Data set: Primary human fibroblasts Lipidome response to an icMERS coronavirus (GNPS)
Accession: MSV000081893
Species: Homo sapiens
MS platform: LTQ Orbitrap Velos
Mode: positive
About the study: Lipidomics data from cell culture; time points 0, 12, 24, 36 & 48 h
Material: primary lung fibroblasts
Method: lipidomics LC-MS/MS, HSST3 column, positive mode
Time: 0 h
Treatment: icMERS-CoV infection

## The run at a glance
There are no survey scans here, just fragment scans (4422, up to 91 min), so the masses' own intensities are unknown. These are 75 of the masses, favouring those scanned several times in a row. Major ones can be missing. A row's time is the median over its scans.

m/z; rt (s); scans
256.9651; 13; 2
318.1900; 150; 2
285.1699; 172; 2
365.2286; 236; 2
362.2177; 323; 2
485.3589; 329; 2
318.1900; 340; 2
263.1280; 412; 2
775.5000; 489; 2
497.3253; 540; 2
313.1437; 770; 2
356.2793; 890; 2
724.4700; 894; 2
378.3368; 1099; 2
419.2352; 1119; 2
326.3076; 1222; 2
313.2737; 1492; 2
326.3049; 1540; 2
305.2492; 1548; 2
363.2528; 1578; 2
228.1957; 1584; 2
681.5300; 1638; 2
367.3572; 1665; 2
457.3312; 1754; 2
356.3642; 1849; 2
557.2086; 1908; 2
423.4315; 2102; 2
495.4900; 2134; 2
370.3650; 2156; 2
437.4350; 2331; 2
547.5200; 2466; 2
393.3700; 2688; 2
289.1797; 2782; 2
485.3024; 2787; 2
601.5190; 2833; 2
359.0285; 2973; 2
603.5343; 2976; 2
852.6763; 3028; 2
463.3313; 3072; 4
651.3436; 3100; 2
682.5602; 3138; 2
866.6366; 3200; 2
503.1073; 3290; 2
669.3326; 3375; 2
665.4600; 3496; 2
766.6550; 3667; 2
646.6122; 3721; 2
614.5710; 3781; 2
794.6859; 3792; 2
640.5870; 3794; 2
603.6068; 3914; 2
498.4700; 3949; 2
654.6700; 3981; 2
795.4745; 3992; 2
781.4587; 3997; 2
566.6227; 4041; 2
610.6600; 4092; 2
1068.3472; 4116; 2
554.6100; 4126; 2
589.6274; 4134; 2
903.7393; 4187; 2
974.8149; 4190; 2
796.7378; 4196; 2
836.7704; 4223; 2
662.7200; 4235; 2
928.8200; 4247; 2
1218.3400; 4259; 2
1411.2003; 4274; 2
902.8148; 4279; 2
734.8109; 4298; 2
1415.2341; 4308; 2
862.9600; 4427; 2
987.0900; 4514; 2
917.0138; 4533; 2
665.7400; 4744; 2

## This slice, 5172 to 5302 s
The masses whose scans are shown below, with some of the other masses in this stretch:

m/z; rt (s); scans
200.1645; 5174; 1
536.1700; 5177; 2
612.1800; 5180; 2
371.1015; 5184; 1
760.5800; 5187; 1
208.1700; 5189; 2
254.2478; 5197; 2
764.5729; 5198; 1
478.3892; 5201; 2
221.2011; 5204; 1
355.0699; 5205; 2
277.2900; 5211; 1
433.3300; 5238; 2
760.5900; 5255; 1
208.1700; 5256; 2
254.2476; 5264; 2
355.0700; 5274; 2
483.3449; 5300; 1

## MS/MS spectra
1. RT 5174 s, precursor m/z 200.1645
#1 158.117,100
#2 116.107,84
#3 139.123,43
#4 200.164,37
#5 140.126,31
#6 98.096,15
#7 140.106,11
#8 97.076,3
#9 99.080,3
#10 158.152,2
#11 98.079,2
C11H22NO2+; most likely C11H21NO2 as [M+H]+. No structure assigned.
Peaks:
m/z 200.164 C11H22NO2+ precursor
m/z 158.117 C8H16NO2+ (loss of C3H6)
m/z 140.106 C8H14NO+ (loss of C3H8O)
m/z 116.107 C6H14NO+ (loss of C5H8O)
m/z 98.096 C6H12N+

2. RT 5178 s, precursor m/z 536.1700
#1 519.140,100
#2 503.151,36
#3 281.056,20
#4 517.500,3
Reads as siloxane background ion. This scan alone may not settle the call.

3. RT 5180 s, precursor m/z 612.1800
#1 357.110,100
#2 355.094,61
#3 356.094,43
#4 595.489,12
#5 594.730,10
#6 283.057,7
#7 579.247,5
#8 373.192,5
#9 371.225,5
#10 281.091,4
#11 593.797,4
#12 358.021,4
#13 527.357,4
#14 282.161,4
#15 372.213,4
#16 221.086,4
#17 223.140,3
Reads as siloxane background ion. This scan alone may not settle the call.

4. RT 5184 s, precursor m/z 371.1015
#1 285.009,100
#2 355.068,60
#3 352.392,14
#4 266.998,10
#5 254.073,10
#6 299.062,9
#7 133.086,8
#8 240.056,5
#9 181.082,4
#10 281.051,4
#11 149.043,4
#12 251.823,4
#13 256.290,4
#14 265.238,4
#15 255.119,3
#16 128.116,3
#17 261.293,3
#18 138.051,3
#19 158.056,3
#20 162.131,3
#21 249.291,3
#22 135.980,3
Reads as siloxane background ion.

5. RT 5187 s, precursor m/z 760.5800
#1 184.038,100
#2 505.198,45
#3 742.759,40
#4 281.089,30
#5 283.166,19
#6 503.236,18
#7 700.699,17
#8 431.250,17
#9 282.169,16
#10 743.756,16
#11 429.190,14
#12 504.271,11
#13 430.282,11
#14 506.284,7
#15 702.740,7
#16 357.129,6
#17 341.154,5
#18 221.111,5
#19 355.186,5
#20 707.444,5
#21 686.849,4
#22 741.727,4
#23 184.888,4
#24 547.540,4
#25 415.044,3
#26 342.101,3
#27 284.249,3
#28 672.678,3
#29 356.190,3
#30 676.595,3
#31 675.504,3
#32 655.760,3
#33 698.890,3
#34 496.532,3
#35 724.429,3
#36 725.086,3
Ion formula probably C42H83NO8P+. This scan alone may not settle the call.

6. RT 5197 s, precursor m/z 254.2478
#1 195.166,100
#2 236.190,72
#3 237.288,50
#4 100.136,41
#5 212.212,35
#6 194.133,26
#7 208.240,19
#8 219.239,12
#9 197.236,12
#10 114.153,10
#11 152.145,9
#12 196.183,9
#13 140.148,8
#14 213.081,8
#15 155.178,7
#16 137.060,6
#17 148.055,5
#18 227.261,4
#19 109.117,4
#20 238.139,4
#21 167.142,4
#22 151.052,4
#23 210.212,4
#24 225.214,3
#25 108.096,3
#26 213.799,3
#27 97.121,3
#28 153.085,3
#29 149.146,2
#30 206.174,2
Ion formula probably C16H32NO+. This scan alone may not settle the call. Some main peaks are unassigned, so the spectrum may be mixed.

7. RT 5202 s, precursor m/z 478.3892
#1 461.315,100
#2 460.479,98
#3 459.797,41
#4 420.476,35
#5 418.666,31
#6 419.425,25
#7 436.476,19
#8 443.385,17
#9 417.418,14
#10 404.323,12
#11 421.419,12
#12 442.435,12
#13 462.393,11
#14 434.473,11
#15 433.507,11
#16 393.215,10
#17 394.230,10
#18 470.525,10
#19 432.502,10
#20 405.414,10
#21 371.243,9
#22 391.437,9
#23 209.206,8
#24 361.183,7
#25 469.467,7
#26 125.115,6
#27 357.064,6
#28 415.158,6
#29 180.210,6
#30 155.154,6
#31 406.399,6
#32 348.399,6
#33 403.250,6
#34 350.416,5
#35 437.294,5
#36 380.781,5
Ion formula probably C29H52NO4+. Some main peaks are unassigned, so the spectrum may be mixed.

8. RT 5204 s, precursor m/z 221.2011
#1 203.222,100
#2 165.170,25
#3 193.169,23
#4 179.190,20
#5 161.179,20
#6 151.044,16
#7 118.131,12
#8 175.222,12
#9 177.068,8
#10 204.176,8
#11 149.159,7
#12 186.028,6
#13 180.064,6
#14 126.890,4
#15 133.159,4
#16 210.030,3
Neutral losses: C2H4 to 193.169, C2H2O to 179.190, C2H4O2 to 161.179.

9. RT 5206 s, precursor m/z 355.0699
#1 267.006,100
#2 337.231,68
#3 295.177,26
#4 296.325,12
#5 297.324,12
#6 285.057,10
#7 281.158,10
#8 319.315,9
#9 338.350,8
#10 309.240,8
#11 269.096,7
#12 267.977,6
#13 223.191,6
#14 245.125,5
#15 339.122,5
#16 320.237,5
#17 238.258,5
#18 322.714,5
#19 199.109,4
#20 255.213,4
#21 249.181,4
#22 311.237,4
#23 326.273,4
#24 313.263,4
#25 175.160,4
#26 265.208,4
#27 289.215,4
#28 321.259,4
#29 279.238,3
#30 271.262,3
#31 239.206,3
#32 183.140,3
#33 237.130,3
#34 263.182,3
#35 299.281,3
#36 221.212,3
Reads as siloxane background ion. This scan alone may not settle the call.

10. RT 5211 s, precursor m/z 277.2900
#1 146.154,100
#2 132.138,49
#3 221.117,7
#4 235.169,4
Unassigned.

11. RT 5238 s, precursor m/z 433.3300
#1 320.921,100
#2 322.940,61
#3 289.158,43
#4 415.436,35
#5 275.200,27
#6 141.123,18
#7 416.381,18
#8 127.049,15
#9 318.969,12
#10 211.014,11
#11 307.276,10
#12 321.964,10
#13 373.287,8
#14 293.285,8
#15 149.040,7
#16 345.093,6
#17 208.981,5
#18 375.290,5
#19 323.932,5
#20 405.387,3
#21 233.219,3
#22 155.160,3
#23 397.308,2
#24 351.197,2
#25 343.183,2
Ion formula probably C27H45O4+. Some main peaks are unassigned, so the spectrum may be mixed.

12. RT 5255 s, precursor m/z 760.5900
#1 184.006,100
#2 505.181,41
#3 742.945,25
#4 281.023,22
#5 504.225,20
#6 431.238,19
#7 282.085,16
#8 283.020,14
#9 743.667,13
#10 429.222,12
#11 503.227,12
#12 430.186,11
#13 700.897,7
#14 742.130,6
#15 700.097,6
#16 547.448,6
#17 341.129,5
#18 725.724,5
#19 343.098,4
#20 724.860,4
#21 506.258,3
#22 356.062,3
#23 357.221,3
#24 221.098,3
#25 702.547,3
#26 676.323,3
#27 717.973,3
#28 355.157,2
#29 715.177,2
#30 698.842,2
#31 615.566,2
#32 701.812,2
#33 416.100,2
Ion formula probably C42H83NO8P+. This scan alone may not settle the call.

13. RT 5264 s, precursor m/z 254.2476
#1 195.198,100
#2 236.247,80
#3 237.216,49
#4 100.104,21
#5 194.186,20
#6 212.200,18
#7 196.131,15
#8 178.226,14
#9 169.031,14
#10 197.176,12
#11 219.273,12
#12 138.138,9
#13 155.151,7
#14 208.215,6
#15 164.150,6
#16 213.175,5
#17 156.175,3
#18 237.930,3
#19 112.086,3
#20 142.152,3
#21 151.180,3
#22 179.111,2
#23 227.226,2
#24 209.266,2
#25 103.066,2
C16H32NO+; most likely C16H31NO as [M+H]+. No structure assigned. Some main peaks are unassigned, so the spectrum may be mixed.

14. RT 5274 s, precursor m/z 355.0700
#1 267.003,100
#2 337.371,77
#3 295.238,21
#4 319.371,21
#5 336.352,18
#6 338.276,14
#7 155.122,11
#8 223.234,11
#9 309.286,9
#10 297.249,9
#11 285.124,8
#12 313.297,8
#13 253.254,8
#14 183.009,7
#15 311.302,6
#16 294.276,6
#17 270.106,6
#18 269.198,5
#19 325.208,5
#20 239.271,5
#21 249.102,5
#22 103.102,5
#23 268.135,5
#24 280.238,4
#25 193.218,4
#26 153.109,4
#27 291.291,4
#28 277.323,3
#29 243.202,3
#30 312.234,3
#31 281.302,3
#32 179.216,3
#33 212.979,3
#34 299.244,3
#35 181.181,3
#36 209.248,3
Reads as siloxane background ion. This scan alone may not settle the call.

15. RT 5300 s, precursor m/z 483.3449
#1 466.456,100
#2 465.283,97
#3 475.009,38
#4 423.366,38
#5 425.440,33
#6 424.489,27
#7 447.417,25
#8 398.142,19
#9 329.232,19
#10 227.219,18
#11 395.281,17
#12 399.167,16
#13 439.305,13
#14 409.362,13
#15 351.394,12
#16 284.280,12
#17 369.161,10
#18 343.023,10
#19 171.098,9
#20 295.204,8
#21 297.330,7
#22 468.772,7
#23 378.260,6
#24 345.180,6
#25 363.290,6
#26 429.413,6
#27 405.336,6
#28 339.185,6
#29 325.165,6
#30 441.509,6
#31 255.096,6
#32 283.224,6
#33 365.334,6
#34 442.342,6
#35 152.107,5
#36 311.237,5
Ion formula probably C29H48NaO4+. Another ion of the same compound would help confirm this.

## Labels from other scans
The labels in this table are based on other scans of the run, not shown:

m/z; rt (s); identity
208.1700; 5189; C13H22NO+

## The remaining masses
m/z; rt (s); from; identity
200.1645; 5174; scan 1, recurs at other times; probably C11H21NO2 [M+H]+ (perhaps background, or a peak's tail)
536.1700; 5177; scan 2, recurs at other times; probably a siloxane background ion (perhaps background, or a peak's tail)
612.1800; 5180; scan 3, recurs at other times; probably a siloxane background ion (perhaps background, or a peak's tail)
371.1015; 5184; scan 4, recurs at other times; probably a siloxane background ion (perhaps background, or a peak's tail)
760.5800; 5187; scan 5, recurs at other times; tentatively C42H83NO8P+ (perhaps background, or a peak's tail)
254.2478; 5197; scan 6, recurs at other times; tentatively C16H32NO+ (the spectrum may be mixed) (perhaps background, or a peak's tail)
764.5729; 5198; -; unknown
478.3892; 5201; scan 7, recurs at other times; tentatively C29H52NO4+ (the spectrum may be mixed) (perhaps background, or a peak's tail)
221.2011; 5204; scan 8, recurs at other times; unknown (perhaps background, or a peak's tail)
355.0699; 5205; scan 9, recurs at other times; probably a siloxane background ion (perhaps background, or a peak's tail)
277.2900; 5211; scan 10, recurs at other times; unknown (perhaps background, or a peak's tail)
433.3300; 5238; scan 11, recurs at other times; tentatively C27H45O4+ (the spectrum may be mixed) (perhaps background, or a peak's tail)
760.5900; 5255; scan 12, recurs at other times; tentatively C42H83NO8P+ (perhaps background, or a peak's tail)
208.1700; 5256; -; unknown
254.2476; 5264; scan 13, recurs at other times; probably C16H31NO [M+H]+ (the spectrum may be mixed) (perhaps background, or a peak's tail)
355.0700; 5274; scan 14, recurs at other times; probably a siloxane background ion (perhaps background, or a peak's tail)
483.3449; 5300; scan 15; tentatively C29H48NaO4+